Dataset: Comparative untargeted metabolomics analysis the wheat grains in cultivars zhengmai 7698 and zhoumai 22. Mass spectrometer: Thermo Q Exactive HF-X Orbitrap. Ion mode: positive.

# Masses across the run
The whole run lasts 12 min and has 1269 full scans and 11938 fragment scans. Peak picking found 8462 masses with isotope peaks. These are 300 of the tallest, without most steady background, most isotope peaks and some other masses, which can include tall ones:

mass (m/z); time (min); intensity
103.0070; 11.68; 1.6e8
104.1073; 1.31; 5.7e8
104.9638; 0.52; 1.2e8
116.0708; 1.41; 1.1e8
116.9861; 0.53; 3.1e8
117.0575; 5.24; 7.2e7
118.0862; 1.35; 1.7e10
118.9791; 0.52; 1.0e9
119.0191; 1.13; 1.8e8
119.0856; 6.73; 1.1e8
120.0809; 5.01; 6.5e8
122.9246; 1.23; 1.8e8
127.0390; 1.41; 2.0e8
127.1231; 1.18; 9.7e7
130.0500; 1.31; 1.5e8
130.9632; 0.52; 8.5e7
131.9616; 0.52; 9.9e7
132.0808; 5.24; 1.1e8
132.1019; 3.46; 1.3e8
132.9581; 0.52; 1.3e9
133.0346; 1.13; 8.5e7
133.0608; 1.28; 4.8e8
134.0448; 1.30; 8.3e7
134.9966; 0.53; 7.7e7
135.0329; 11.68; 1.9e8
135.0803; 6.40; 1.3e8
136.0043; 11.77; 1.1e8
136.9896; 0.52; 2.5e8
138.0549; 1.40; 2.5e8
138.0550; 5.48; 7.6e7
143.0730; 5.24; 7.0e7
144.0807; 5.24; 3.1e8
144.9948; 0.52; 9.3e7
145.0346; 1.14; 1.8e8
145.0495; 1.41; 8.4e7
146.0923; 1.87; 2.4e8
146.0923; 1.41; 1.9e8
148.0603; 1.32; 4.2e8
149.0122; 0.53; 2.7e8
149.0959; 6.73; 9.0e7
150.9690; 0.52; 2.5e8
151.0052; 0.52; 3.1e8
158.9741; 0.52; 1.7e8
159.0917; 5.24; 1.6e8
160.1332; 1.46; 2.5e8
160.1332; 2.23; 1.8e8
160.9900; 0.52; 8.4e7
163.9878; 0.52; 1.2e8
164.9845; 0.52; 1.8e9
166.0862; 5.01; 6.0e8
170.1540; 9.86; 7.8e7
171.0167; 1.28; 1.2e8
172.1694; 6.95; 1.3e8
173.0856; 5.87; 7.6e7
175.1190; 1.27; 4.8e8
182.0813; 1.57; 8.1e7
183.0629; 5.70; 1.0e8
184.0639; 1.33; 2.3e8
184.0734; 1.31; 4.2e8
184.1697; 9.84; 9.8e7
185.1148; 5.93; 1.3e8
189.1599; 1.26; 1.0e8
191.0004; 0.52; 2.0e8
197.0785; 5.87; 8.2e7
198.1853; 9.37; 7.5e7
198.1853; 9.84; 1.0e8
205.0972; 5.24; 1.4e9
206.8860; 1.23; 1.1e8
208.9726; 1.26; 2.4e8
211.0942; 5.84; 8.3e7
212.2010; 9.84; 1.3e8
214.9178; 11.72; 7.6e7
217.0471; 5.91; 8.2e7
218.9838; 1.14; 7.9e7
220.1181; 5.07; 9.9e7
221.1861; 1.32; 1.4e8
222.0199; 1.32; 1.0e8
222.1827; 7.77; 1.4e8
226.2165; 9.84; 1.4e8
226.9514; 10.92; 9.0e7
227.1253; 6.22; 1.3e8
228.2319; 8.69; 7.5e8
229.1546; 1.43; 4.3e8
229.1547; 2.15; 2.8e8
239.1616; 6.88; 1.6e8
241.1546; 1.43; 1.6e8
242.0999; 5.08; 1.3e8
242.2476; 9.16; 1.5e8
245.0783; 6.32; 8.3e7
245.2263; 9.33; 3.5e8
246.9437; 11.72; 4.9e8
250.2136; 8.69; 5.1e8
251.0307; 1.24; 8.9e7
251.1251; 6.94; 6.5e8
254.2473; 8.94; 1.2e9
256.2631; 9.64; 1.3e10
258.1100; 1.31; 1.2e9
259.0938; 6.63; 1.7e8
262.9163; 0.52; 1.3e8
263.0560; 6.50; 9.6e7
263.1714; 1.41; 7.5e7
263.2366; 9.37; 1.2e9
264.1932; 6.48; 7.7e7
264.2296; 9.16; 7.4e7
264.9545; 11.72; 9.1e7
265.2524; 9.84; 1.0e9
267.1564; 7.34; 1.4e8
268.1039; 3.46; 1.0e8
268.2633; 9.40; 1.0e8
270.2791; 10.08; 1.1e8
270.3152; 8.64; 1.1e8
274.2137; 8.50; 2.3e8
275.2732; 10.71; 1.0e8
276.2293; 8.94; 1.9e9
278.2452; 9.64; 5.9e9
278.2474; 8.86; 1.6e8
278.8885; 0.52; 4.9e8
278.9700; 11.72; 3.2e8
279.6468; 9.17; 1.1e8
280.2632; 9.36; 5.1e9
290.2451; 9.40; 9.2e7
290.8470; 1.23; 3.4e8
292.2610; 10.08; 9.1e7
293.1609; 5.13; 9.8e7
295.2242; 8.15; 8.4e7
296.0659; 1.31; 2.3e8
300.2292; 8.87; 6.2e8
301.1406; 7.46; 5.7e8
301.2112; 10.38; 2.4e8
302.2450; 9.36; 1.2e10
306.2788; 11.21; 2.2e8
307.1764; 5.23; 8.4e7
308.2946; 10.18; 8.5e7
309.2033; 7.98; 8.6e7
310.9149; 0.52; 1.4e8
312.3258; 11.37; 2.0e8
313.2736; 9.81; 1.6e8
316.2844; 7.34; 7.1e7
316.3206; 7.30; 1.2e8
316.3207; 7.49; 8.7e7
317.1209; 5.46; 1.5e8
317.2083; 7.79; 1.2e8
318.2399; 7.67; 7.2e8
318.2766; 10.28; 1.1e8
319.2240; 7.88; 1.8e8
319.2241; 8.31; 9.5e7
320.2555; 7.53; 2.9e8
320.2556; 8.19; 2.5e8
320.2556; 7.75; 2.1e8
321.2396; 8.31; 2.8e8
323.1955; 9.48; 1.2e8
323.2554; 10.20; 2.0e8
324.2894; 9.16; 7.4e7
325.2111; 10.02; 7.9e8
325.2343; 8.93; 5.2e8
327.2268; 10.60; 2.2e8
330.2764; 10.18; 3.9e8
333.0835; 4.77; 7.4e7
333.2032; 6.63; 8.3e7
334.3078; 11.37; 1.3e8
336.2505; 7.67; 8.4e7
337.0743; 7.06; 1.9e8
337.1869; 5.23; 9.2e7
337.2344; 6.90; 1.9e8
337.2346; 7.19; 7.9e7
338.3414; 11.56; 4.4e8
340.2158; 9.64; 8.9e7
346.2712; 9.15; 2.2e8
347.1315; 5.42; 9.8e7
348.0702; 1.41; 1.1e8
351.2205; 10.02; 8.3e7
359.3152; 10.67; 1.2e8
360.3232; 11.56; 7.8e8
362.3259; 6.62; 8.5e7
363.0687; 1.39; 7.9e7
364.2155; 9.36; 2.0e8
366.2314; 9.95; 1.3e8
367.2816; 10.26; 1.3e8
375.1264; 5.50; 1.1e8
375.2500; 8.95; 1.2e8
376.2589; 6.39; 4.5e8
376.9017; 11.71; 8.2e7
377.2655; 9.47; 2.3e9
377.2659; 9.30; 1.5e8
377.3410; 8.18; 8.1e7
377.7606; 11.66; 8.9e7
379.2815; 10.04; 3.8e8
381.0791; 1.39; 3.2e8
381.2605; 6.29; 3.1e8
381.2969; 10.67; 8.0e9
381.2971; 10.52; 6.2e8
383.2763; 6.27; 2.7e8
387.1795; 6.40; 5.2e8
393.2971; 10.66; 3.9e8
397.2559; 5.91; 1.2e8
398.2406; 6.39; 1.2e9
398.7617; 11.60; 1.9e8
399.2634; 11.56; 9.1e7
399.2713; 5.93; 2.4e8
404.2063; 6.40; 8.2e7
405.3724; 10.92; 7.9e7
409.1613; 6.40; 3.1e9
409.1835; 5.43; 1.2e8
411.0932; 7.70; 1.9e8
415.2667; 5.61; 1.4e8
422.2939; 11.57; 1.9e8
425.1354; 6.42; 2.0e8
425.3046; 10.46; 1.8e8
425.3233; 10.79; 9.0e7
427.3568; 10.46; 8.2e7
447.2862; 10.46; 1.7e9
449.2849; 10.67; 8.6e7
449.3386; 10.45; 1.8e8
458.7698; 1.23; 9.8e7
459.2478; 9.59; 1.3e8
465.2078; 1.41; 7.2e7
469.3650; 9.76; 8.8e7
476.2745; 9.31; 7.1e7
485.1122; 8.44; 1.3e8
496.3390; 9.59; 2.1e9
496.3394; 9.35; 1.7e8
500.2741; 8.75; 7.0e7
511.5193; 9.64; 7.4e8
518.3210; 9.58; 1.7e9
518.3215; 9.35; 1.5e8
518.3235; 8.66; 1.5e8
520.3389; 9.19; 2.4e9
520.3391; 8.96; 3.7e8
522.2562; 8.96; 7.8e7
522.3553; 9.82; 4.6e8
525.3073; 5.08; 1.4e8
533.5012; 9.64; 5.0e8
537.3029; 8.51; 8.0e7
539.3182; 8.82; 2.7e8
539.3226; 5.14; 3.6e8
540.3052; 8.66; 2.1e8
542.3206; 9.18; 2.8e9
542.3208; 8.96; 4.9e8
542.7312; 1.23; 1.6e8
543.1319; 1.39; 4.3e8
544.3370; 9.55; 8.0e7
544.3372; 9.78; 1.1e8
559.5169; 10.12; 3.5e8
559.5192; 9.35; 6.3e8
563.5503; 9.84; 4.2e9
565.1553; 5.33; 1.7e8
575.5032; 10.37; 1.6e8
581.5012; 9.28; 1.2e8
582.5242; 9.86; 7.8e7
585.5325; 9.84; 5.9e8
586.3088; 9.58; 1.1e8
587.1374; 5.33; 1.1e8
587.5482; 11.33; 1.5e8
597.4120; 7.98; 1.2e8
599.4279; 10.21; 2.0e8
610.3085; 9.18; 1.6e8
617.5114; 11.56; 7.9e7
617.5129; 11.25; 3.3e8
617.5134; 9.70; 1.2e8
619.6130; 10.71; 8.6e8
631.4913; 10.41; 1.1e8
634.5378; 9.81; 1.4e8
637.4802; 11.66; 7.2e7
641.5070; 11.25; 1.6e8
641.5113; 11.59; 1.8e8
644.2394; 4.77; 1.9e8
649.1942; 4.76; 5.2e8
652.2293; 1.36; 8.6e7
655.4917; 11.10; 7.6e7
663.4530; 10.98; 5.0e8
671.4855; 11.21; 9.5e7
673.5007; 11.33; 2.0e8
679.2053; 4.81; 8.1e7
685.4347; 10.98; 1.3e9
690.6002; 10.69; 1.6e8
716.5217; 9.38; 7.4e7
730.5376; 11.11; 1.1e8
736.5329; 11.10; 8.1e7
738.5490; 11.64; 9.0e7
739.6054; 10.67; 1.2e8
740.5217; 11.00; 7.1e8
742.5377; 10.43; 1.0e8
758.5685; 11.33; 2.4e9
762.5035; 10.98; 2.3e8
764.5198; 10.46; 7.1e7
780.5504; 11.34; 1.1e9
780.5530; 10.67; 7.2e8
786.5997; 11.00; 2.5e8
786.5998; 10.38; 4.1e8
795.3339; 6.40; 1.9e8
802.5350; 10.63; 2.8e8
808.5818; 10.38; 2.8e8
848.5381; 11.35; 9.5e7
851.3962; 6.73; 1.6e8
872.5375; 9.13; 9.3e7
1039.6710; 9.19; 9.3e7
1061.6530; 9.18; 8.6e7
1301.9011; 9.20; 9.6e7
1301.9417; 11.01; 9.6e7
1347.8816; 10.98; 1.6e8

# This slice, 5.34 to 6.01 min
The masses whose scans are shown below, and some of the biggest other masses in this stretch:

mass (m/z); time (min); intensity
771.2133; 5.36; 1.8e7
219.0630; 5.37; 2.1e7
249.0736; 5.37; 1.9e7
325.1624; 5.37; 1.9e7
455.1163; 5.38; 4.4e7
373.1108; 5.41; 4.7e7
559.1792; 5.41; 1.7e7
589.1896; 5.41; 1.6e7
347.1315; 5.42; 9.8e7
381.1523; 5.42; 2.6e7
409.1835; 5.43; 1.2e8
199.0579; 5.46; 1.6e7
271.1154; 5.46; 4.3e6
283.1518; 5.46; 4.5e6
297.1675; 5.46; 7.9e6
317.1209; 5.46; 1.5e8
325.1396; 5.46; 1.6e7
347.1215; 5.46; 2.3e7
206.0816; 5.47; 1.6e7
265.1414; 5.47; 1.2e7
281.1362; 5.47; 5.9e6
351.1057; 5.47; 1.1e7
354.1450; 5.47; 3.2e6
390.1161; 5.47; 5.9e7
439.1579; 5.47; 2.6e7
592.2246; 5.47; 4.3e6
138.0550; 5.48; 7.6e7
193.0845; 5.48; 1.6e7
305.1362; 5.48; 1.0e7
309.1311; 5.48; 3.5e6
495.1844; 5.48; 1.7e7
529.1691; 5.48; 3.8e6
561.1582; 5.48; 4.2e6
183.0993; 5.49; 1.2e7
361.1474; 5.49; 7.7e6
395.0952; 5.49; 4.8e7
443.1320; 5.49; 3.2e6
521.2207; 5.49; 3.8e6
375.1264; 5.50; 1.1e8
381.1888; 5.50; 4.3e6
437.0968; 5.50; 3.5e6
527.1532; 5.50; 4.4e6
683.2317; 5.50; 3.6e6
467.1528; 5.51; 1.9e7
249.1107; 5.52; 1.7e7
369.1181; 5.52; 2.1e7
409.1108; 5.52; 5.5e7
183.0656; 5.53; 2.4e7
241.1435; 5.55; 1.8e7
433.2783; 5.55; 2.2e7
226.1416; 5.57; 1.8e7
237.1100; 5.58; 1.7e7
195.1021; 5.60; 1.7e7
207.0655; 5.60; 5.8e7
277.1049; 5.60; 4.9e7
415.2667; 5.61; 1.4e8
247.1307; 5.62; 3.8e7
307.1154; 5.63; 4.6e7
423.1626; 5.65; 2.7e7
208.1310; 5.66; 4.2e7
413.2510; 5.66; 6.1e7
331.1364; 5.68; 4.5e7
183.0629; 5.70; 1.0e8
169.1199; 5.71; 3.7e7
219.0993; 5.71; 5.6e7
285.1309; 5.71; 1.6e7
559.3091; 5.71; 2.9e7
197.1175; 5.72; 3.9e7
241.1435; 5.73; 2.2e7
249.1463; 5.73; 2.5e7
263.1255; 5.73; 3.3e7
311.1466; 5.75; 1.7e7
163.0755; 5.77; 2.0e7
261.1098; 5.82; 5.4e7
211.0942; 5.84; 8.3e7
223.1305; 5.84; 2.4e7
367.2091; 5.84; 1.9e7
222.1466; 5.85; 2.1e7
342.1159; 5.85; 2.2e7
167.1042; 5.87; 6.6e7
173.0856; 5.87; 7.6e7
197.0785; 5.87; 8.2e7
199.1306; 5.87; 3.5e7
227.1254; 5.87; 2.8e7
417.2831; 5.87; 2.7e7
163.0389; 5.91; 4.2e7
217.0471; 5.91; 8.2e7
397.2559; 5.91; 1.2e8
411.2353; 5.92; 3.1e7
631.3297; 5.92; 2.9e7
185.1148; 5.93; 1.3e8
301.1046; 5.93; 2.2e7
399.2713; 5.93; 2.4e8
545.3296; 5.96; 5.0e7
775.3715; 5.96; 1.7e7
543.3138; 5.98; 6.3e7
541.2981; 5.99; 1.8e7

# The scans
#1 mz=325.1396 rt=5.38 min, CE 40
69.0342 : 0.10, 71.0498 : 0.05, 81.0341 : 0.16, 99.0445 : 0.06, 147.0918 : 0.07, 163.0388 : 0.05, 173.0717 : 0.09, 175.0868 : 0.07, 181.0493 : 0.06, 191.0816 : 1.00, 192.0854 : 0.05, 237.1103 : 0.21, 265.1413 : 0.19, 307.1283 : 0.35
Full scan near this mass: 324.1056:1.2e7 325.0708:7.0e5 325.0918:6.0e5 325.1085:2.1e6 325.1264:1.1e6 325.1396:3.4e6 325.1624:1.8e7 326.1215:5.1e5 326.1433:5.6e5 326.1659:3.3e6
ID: [M+H]+ of C15H20N2O6, probably Quinoxalinedione + 2Methyl +, Cc1cc2[nH]c(=O)c(=O)n(CC(O)C(O)C(O)CO)c2cc1C. Likely class: Diazanaphthalenes. The spectrum may be mixed.
Peak assignments: 307.1283 C15H19N2O5+ (loss of H2O) | 191.0816 C10H11N2O2+ | 181.0493 C9H9O4+ | 175.0868 C10H11N2O+ | 173.0717 C10H9N2O+ | 163.0388 C9H7O3+ | 147.0918 C9H11N2+ | 99.0445 C5H7O2+ | 81.0341 C5H5O+ | 71.0498 C4H7O+ | 69.0342 C4H5O+
Chance of each structure for C15H20N2O6 [M+H]+: 81% Quinoxalinedione + 2Methyl +, Cc1cc2[nH]c(=O)c(=O)n(CC(O)C(O)C(O)CO)c2cc1C | 19% not listed

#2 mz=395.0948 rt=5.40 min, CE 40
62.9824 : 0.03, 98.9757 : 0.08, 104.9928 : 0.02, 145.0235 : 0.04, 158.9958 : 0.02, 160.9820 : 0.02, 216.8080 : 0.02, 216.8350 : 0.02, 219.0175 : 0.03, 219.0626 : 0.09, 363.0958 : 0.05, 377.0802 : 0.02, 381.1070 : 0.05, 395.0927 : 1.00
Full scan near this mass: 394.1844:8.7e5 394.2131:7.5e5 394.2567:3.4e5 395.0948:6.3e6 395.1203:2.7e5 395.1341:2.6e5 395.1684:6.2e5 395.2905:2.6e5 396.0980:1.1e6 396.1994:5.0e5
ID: Neutral losses: C6H8O6 to 219.0626. Formula: undetermined. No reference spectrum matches.

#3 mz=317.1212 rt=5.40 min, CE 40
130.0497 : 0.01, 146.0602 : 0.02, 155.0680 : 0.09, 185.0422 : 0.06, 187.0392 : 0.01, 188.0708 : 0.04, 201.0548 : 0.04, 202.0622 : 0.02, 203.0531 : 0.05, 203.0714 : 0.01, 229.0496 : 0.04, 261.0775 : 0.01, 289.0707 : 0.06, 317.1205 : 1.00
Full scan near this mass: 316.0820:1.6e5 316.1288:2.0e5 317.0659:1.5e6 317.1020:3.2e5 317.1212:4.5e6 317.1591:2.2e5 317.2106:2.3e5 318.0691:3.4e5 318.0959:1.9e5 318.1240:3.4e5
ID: Tentative composition C12H22NaO8+.

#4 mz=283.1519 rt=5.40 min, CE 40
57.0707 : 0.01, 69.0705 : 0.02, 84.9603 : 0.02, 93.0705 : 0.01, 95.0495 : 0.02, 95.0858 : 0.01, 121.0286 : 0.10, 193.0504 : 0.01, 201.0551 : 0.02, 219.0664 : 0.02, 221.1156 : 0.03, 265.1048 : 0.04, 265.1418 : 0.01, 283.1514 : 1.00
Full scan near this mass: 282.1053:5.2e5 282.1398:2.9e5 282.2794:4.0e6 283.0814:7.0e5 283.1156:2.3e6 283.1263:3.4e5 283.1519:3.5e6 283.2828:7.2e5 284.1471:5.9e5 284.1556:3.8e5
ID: Low-mass fragments fit 95.0858 C7H11+, 93.0705 C7H9+, 69.0705 C5H9+, 57.0707 C4H9+. Formula: undetermined. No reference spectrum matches. The spectrum may be mixed.

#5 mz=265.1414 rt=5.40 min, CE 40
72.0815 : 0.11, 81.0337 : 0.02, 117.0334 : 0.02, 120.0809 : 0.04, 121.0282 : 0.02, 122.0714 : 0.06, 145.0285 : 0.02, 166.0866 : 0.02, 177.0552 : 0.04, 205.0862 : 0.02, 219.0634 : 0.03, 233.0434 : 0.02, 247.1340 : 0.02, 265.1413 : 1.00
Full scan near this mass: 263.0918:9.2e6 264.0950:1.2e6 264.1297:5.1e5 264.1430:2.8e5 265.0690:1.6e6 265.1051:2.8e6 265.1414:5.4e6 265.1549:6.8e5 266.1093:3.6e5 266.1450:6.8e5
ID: Low-mass fragments fit 122.0714 C6H8N3+, 120.0809 C8H10N+, 81.0337 C5H5O+, 72.0815 C4H10N+. Often a marker: 120.0809 (phenylalanine immonium); isomers are possible. Formula: undetermined. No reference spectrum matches. The spectrum may be mixed.

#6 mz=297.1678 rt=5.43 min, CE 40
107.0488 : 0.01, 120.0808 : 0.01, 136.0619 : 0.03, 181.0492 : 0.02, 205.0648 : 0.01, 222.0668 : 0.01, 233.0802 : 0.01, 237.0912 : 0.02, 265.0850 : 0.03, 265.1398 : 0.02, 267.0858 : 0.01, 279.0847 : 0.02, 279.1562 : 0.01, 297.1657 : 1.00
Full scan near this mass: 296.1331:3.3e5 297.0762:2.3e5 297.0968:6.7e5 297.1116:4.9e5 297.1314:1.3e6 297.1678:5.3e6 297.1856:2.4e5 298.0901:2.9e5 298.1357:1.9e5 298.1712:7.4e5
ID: Low-mass fragments fit 120.0808 C8H10N+. Often a marker: 120.0808 (phenylalanine immonium); isomers are possible. Formula: undetermined. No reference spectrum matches.

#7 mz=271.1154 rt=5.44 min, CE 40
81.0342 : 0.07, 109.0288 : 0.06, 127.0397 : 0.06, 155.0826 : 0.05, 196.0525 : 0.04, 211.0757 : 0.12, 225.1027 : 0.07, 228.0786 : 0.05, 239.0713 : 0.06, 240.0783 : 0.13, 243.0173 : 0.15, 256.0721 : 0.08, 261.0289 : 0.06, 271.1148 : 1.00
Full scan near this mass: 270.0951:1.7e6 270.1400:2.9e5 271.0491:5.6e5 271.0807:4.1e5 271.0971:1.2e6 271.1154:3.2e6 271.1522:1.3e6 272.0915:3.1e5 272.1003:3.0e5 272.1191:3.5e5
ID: Low-mass fragments fit 81.0342 C5H5O+. Formula: undetermined. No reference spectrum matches. The spectrum may be mixed.

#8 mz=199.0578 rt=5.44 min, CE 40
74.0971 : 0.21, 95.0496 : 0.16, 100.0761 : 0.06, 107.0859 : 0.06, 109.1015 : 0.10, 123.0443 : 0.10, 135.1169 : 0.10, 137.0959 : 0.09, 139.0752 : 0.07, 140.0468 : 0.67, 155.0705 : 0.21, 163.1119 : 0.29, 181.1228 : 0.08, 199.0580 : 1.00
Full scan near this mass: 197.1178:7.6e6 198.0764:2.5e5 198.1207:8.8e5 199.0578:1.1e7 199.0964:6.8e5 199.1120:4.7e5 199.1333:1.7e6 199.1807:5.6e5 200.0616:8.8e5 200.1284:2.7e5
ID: Tentative composition C7H12NaO5+. The call may need more than this one scan.

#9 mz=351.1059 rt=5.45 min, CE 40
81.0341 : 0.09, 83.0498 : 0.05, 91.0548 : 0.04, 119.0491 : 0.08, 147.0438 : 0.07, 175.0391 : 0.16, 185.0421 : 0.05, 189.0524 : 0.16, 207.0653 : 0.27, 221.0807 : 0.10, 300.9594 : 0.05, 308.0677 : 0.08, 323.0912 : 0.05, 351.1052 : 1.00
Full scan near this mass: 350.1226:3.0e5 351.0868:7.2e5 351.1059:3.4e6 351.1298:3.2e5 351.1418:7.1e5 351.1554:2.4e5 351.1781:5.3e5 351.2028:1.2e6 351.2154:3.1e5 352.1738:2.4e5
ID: Neutral losses: C6H10O5 to 189.0524. Low-mass fragments fit 91.0548 C7H7+, 83.0498 C5H7O+, 81.0341 C5H5O+. Often a marker: 91.0548 (benzyl or tropylium); isomers are possible. Formula candidates: C15H20NaO8+, score 0.18. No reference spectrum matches. The spectrum may be mixed.

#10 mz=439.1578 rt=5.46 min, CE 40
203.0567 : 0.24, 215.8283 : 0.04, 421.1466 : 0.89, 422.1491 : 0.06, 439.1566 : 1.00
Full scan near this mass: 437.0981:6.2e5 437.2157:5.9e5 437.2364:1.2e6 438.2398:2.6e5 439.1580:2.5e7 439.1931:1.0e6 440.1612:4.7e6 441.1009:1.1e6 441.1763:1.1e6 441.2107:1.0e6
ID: Tentative composition C19H28NaO10+.
Peak assignments: 439.1566 precursor | 421.1466 C19H26NaO9+ (loss of H2O)

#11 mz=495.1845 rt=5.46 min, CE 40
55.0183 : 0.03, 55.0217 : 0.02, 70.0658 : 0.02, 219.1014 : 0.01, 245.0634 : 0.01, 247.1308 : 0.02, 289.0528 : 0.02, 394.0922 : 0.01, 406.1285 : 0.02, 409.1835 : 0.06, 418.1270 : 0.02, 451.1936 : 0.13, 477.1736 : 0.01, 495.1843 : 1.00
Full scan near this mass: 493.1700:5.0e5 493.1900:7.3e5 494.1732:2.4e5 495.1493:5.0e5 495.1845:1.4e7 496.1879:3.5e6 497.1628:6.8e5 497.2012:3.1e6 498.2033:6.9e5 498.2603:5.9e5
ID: Neutral losses: C3H2O3 to 409.1835. Low-mass fragments fit 70.0658 C4H8N+, 55.0183 C3H3O+. Formula candidates: C26H25F2N4O4+, score 0.24. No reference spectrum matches.

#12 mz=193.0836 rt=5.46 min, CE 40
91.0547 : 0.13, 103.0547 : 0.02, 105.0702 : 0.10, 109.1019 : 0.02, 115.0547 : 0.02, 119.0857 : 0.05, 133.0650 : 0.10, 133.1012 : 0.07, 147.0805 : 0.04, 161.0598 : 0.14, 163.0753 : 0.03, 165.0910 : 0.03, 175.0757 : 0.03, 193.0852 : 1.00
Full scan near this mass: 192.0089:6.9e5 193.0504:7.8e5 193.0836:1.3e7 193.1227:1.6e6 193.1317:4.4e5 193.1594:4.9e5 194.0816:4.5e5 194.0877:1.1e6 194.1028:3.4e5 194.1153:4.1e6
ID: Tentative composition C9H14NaO3+. The call may need more than this one scan.
Peak assignments: 193.0852 precursor | 133.0650 C9H9O+ | 119.0857 C9H11+ | 115.0547 C9H7+ | 109.1019 C8H13+ (loss of CHNaO3) | 105.0702 C8H9+ | 103.0547 C8H7+ | 91.0547 C7H7+

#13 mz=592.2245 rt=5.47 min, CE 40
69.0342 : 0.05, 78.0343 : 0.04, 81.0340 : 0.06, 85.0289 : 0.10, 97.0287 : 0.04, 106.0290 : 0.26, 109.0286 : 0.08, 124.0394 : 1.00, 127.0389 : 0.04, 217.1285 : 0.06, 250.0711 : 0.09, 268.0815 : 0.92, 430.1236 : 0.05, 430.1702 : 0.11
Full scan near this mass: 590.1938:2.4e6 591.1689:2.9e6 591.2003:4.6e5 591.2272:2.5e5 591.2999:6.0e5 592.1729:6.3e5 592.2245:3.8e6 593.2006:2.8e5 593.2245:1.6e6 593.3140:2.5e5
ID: Low-mass fragments fit 85.0289 C4H5O2+, 81.0340 C5H5O+. Formula: undetermined. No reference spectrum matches.

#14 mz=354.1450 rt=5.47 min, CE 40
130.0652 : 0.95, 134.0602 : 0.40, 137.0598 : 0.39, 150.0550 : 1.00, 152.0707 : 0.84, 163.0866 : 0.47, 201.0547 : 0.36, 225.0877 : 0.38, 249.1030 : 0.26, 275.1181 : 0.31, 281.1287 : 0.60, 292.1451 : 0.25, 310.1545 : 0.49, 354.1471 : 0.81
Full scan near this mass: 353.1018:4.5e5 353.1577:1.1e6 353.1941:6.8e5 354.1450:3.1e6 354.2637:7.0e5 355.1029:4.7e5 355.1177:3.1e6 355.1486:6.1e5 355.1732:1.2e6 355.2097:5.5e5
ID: Ion C19H20N3O4+, likely [M+H]+ of C19H19N3O4; structure open.
Peak assignments: 354.1471 precursor | 310.1545 C18H20N3O2+ (loss of CO2) | 292.1451 C18H18N3O+ (loss of CH2O3) | 281.1287 C17H17N2O2+ (loss of C2H3NO2) | 275.1181 C18H15N2O+ (loss of CH5NO3) | 249.1030 C16H13N2O+ | 225.0877 C10H13N2O4+ | 201.0547 C12H9O3+ | 163.0866 C9H11N2O+ | 152.0707 C8H10NO2+ | 150.0550 C8H8NO2+ | 137.0598 C8H9O2+ | 134.0602 C8H8NO+ | 130.0652 C9H8N+
Chance of each structure for C19H19N3O4 [M+H]+: 44% Cc1ncc(CO)c(C2NC(C(=O)O)Cc3c2[nH]c2ccccc32)c1O | 5% Cc1ncc(CO)c(C=NC(Cc2c[nH]c3ccccc23)C(=O)O)c1O | 51% not listed

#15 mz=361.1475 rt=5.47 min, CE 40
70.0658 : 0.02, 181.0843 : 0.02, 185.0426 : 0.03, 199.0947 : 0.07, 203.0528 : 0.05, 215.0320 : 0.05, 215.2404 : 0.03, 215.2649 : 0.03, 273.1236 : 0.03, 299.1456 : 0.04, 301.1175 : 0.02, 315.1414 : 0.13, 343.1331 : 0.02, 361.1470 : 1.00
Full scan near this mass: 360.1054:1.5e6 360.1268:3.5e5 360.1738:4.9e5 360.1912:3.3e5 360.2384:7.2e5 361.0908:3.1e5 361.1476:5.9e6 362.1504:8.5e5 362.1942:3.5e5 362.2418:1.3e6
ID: Neutral losses: C6H10O5 to 199.0947, C6H12O6 to 181.0843. Low-mass fragments fit 70.0658 C4H8N+. Formula: undetermined. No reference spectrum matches.

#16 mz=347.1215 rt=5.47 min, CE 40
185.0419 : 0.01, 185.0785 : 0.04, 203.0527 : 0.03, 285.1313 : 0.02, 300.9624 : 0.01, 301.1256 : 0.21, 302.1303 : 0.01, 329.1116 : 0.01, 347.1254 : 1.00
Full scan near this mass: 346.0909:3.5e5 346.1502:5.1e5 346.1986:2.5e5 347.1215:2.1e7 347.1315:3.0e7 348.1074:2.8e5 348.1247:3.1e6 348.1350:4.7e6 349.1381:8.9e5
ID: Appears at about the same time as scan 1, and together they fit one molecule, C15H20N2O6, as [M+H]+ there and [M+Na]+ here. Without that clue: Formula candidates: C13H25NaO7P+, score 0.68. Top candidate: [M+Na]+ of C13H25O7P. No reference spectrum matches. The spectrum may be mixed.

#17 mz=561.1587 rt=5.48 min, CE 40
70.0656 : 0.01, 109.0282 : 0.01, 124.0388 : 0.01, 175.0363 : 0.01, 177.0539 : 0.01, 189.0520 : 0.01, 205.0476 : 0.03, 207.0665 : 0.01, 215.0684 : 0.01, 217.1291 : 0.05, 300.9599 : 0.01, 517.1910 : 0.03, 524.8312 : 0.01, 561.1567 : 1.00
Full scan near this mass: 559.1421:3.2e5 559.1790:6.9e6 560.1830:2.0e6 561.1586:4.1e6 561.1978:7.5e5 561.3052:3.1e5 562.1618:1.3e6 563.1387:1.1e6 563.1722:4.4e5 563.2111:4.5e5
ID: Low-mass fragments fit 70.0656 C4H8N+. Often a marker: 70.0656 (proline immonium); isomers are possible. Formula: undetermined. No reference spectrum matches.

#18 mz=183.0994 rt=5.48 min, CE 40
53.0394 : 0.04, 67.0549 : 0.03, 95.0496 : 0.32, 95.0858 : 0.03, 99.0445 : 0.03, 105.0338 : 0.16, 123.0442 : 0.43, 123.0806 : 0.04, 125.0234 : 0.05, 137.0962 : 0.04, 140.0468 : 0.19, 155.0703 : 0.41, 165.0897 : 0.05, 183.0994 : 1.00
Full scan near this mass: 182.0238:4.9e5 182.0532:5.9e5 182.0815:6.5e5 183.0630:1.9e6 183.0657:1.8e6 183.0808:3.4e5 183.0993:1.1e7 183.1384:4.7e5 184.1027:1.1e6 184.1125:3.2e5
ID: Neutral losses: H2O to 165.0897. Formula: undetermined. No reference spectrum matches.

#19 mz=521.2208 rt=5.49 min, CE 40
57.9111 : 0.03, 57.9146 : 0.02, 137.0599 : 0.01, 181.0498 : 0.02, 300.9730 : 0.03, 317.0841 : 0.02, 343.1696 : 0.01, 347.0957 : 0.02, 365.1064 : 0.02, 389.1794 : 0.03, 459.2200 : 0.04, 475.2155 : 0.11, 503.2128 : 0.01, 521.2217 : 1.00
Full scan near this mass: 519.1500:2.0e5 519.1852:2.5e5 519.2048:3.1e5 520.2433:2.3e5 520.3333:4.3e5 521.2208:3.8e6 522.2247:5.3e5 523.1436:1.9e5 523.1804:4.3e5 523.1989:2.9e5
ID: Ion C21H38NaO13+, likely [M+Na]+ of C21H38O13; structure open.
Peak assignments: 521.2217 precursor | 503.2128 C21H36NaO12+ (loss of H2O) | 475.2155 C20H36NaO11+ (loss of CH2O2) | 459.2200 C20H36NaO10+ (loss of CH2O3) | 389.1794 C16H30NaO9+ | 365.1064 C12H22NaO11+ | 347.0957 C12H20NaO10+ | 317.0841 C11H18NaO9+ | 181.0498 C9H9O4+ | 137.0599 C8H9O2+

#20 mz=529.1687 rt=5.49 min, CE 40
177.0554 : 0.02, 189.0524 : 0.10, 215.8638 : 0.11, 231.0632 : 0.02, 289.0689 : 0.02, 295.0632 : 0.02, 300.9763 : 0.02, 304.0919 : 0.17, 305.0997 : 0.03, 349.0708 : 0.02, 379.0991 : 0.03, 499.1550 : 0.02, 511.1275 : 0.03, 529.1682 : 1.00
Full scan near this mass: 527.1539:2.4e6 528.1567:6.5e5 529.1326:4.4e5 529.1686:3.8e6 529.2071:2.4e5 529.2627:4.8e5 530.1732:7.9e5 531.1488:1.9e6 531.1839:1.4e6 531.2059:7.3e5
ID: Formula: undetermined. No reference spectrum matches.

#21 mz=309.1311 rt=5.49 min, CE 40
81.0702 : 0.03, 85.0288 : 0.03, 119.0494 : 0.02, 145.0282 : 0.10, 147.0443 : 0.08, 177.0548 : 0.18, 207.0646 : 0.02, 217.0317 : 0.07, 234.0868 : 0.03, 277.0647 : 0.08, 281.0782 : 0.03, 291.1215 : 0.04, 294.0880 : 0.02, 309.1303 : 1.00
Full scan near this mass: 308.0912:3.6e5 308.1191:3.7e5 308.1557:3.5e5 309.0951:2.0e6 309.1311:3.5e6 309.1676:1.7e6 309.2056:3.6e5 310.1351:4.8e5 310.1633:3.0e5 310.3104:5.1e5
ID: Composition C14H22NaO6+; not identified further. This ion alone may not settle the call. The spectrum may be mixed.

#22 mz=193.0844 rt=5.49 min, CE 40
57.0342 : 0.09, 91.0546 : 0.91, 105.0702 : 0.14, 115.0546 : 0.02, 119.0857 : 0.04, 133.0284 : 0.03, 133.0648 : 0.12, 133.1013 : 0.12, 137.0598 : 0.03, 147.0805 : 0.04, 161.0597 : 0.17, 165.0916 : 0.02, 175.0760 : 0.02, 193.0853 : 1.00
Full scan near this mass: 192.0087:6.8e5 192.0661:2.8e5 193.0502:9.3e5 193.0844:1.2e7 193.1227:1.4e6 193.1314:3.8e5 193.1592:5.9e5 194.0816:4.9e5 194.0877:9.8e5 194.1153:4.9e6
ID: Tentative composition C9H14NaO3+. The call may need more than this one scan.
Peak assignments: 193.0853 precursor | 133.0648 C9H9O+ | 119.0857 C9H11+ | 105.0702 C8H9+ | 91.0546 C7H7+ | 57.0342 C3H5O+

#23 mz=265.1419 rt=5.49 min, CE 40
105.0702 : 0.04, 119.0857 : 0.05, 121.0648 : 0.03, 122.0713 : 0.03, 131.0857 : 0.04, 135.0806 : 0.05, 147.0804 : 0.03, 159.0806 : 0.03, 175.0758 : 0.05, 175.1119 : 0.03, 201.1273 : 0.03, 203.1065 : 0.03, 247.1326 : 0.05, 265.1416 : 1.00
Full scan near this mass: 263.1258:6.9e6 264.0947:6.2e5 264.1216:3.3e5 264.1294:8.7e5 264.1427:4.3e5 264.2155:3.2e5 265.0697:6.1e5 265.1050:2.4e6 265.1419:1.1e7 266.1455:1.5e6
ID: Neutral losses: H2O to 247.1326, CH2O2 + H2O to 201.1273. Formula candidates: C15H21O4+, score 0.89. If C15H21O4+: fragment formulas: 247.1326 C15H19O3+, 203.1065 C13H15O2+, 201.1273 C14H17O+, 175.1119 C12H15O+, 175.0758 C11H11O2+, 159.0806 C11H11O+, 147.0804 C10H11O+, 135.0806 C9H11O+, 131.0857 C10H11+, 121.0648 C8H9O+, 119.0857 C9H11+, 105.0702 C8H9+. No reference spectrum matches. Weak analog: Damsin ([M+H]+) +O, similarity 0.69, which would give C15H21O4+.

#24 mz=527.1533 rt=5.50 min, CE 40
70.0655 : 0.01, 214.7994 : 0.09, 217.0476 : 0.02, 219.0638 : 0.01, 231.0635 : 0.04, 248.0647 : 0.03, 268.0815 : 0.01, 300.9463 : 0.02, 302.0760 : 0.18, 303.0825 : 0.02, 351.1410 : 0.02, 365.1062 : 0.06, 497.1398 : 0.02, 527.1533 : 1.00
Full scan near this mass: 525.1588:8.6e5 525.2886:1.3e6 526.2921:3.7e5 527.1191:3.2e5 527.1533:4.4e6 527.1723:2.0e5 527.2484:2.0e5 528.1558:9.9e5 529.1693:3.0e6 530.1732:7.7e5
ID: Low-mass fragments fit 70.0655 C4H8N+. Formula: undetermined. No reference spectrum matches.

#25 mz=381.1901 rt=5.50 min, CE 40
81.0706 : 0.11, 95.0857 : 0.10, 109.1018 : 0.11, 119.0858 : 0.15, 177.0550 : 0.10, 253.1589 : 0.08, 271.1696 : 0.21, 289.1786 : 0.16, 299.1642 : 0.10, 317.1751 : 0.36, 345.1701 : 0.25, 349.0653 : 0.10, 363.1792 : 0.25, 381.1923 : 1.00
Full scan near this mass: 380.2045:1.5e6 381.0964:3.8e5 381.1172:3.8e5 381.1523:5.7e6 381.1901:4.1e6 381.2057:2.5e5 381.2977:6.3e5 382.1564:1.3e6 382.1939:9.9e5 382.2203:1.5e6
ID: Ion C20H29O7+, likely [M+H]+ of C20H28O7; structure open. The spectrum may be mixed.
Peak assignments: 381.1923 precursor | 345.1701 C20H25O5+ (loss of 2 H2O) | 317.1751 C19H25O4+ (loss of CH2O2 + H2O) | 299.1642 C19H23O3+ | 271.1696 C18H23O2+ | 253.1589 C18H21O+ | 177.0550 C10H9O3+ | 119.0858 C9H11+ | 109.1018 C8H13+ | 95.0857 C7H11+ | 81.0706 C6H9+

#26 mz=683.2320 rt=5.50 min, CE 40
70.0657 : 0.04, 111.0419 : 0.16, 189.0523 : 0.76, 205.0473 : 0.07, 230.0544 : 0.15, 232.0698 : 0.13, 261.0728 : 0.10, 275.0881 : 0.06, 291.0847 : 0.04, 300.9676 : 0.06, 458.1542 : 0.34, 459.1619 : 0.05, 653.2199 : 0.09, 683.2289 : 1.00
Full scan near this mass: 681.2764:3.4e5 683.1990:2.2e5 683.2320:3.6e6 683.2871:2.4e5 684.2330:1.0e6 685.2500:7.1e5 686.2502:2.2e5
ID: Low-mass fragments fit 70.0657 C4H8N+. Formula candidates: C34H36N4NaO10+, score 0.16. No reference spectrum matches.

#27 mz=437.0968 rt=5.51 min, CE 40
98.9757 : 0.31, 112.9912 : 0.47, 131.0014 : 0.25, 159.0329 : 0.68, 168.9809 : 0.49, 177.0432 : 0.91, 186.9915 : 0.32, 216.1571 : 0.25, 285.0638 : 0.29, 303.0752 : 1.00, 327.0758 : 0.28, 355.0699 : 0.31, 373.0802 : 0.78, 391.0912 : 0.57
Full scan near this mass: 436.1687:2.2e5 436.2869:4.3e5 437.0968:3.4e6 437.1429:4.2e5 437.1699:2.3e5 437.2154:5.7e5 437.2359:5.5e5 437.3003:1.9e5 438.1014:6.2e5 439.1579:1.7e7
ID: Probably not a sample metabolite as such: calcium adduct ion, CaC15H25O12+.

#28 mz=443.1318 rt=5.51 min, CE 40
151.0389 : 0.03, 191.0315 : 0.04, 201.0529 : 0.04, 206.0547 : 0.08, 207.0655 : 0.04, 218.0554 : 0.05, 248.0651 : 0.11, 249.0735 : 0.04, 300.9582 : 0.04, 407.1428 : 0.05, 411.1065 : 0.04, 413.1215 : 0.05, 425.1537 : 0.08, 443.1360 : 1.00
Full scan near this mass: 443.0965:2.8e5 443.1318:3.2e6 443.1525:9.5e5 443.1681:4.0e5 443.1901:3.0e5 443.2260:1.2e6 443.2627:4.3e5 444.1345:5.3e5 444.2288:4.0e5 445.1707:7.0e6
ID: Neutral losses: CH2O to 413.1215, CH4O to 411.1065. Formula: undetermined. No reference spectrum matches. The spectrum may be mixed.

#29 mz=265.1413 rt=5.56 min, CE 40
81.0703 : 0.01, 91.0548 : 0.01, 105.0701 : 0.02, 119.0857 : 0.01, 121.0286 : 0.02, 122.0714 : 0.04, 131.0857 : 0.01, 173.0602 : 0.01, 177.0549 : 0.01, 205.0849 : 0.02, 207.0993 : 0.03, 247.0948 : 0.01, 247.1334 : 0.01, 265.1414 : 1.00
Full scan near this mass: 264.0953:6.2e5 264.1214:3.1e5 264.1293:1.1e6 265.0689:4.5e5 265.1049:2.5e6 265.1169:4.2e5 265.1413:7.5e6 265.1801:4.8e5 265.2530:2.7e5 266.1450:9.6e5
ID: Tentative composition C13H22NaO4+. The call may need more than this one scan.
Peak assignments: 265.1414 precursor | 207.0993 C10H16NaO3+ (loss of C3H6O) | 205.0849 C10H14NaO3+ (loss of C3H8O) | 131.0857 C10H11+ | 121.0286 C7H5O2+ | 119.0857 C9H11+ | 105.0701 C8H9+ | 91.0548 C7H7+ | 81.0703 C6H9+

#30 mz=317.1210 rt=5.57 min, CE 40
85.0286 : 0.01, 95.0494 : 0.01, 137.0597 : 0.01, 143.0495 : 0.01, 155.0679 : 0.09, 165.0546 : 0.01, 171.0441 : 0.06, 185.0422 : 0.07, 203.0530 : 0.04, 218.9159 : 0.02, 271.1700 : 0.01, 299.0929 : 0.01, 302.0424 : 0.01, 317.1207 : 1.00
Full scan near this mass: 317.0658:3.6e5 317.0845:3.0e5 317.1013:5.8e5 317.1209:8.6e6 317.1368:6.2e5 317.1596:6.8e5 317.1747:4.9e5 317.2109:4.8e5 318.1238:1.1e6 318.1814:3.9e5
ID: Ion C12H22NaO8+, likely [M+Na]+ of C12H22O8; structure open. This scan alone may not settle the call.
Peak assignments: 317.1207 precursor | 203.0530 C6H12NaO6+ | 185.0422 C6H10NaO5+ | 171.0441 C11H7O2+ | 165.0546 C9H9O3+ | 155.0679 C6H12NaO3+ | 143.0495 C10H7O+ | 137.0597 C8H9O2+ | 95.0494 C6H7O+ | 85.0286 C4H5O2+

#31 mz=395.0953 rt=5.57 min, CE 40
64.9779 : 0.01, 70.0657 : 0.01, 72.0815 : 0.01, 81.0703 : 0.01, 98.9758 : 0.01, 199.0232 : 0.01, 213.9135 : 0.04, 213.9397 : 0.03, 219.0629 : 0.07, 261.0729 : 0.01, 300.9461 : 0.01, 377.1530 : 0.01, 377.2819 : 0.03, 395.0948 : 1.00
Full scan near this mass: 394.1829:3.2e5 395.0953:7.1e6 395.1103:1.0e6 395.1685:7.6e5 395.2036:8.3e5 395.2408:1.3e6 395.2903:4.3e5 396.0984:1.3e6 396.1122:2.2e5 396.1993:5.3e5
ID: Neutral losses: C6H8O6 to 219.0629. Low-mass fragments fit 81.0703 C6H9+, 72.0815 C4H10N+, 70.0657 C4H8N+. Often a marker: 70.0657 (proline immonium); isomers are possible. Formula: undetermined. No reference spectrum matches.

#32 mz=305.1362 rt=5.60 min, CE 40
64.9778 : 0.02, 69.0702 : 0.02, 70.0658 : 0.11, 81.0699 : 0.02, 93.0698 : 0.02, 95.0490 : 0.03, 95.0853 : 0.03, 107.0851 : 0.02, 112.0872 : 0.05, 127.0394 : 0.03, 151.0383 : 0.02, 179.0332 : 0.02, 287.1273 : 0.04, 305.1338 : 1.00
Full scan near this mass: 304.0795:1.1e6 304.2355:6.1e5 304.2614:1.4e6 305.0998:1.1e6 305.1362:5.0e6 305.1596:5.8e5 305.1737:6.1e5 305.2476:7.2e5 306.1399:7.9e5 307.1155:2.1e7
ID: Neutral losses: H2O to 287.1273. Low-mass fragments fit 127.0394 C6H7O3+, 112.0872 C5H10N3+, 107.0851 C8H11+, 95.0853 C7H11+, 93.0698 C7H9+, 81.0699 C6H9+, 70.0658 C4H8N+, 69.0702 C5H9+. Often a marker: 70.0658 (proline immonium); isomers are possible. Formula: undetermined. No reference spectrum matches.

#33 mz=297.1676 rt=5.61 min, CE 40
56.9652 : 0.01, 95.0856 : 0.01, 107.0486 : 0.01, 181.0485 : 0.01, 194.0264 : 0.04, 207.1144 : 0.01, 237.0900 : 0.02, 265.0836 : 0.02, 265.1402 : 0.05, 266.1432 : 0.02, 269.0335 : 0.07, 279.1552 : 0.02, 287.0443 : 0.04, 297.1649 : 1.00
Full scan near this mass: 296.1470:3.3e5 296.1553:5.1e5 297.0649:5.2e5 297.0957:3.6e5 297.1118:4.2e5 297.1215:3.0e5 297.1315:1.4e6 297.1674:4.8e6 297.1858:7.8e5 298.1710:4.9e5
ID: Low-mass fragments fit 95.0856 C7H11+. Formula: undetermined. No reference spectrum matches.

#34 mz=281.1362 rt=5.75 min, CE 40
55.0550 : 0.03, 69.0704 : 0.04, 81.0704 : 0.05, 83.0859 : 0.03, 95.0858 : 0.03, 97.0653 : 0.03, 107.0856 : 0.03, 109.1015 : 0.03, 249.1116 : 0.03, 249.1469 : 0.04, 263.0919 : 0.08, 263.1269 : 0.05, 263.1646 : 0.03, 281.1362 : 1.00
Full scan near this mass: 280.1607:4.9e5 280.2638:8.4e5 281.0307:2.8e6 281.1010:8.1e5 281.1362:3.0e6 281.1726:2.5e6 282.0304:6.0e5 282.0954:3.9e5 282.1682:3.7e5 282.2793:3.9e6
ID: Neutral losses: H2O to 263.1269, CH4O to 249.1116. Low-mass fragments fit 109.1015 C8H13+, 107.0856 C8H11+, 97.0653 C6H9O+, 95.0858 C7H11+, 83.0859 C6H11+, 81.0704 C6H9+, 69.0704 C5H9+, 55.0550 C4H7+. Formula: undetermined. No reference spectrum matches. The spectrum may be mixed.

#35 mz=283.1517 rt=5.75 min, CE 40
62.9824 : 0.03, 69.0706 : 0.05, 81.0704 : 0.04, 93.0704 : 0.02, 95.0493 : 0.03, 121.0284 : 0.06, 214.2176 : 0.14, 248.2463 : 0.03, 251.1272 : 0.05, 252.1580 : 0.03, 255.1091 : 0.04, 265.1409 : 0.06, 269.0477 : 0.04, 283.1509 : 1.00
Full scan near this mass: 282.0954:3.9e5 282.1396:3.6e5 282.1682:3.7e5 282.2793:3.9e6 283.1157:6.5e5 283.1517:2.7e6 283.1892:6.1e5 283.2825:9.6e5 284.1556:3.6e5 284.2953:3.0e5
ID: Ion C13H24NaO5+, likely [M+Na]+ of C13H24O5; structure open. The spectrum may be mixed.
Peak assignments: 283.1509 precursor | 265.1409 C13H22NaO4+ (loss of H2O) | 251.1272 C12H20NaO4+ (loss of CH4O) | 121.0284 C7H5O2+ | 95.0493 C6H7O+ | 93.0704 C7H9+ | 81.0704 C6H9+ | 69.0706 C5H9+

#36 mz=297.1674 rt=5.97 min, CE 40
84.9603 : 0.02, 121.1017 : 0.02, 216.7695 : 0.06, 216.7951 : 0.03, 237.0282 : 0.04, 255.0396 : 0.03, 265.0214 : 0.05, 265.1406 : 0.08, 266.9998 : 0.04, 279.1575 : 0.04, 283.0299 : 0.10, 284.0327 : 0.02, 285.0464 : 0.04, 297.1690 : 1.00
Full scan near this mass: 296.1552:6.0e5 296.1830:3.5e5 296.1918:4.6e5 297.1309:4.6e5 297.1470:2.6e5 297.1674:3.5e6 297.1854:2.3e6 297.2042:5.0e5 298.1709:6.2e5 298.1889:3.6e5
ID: Tentative composition C14H26NaO5+. The call may need more than this one scan. The spectrum may be mixed.

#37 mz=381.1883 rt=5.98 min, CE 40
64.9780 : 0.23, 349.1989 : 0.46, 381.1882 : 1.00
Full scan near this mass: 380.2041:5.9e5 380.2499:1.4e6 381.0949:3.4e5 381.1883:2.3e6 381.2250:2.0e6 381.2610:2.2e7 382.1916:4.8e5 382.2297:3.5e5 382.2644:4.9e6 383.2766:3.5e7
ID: Tentative composition C18H30NaO7+. This ion alone may not settle the call. The spectrum may be mixed.

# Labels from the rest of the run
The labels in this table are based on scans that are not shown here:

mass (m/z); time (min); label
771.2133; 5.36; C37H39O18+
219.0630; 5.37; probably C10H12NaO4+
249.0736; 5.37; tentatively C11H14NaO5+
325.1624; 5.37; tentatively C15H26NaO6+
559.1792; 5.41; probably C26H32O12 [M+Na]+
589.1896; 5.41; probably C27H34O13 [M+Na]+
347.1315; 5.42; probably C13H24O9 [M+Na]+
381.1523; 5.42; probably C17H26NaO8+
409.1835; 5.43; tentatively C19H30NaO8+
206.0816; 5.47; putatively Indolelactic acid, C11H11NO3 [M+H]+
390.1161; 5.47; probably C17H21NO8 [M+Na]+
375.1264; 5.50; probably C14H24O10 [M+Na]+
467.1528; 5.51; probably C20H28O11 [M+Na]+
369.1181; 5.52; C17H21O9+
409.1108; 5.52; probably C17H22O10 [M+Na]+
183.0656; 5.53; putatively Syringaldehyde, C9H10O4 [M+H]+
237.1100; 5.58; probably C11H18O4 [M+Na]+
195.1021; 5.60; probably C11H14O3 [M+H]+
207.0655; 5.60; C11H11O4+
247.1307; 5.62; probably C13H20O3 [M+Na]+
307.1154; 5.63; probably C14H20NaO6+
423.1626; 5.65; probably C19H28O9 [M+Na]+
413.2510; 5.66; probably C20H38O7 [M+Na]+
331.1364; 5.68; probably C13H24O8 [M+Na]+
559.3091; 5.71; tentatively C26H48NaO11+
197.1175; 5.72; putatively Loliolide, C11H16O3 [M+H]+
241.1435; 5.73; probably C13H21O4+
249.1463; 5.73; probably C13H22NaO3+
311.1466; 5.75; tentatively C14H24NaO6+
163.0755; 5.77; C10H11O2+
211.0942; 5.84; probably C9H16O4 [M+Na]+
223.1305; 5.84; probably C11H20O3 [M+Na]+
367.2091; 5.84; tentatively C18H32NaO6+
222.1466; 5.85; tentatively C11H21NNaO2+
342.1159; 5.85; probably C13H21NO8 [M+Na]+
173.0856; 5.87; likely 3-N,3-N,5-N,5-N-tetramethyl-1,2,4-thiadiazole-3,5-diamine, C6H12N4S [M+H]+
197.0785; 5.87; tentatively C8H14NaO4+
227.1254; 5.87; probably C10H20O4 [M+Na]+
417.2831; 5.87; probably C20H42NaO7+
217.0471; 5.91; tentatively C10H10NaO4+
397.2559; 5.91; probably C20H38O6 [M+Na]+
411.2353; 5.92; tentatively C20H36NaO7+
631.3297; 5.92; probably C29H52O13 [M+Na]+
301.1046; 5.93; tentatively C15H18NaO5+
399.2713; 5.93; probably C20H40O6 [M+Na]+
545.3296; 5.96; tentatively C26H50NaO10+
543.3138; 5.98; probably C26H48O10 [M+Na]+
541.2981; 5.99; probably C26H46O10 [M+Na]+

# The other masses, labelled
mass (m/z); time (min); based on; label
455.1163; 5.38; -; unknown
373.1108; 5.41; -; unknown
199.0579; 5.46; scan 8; tentatively C7H12NaO5+
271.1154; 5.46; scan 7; unknown
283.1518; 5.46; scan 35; probably C13H24O5 [M+Na]+ (the spectrum may be mixed)
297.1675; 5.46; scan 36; tentatively C14H26NaO5+ (the spectrum may be mixed)
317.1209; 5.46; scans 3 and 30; probably C12H22O8 [M+Na]+
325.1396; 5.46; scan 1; likely Quinoxalinedione + 2Methyl +, C15H20N2O6 [M+H]+ (the spectrum may be mixed)
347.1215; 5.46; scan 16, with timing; probably [M+Na]+ of the molecule that gives 325.1396 (likely Quinoxalinedione + 2Methyl +)
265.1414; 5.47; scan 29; tentatively C13H22NaO4+
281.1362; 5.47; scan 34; unknown
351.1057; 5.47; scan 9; unknown
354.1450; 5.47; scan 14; probably C19H19N3O4 [M+H]+
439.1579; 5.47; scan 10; tentatively C19H28NaO10+
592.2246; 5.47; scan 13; unknown
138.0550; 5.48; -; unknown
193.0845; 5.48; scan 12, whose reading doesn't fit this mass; unknown
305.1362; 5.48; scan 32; unknown
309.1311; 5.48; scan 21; probably C14H22NaO6+ (the spectrum may be mixed)
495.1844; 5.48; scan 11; unknown
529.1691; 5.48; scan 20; unknown
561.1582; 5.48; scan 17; unknown
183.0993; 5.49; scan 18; unknown
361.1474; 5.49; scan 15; unknown
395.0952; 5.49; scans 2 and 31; unknown
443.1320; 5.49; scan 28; unknown
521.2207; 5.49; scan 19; probably C21H38O13 [M+Na]+
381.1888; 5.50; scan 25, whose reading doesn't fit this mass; unknown
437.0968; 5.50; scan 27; probably a calcium adduct ion
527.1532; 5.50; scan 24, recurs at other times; unknown (perhaps background, or a peak's tail)
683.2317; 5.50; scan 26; unknown
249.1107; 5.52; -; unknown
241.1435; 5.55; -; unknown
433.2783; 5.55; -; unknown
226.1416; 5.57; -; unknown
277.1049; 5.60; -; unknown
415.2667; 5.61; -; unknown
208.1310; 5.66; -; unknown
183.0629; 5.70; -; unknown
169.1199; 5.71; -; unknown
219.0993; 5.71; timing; probably [M+Na]+ of the molecule that gives 197.1175 (putatively Loliolide)
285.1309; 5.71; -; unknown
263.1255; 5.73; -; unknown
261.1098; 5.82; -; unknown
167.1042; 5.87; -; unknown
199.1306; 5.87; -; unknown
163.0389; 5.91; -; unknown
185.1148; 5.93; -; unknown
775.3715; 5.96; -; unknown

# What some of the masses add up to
- At 5.46 min, 2 masses probably come from one molecule, likely Quinoxalinedione + 2Methyl + (C15H20N2O6): 325.1396 [M+H]+ and 347.1215 [M+Na]+.
- At 5.72 min, 2 masses probably come from one molecule, putatively Loliolide (C11H16O3): 197.1175 [M+H]+ and 219.0993 [M+Na]+.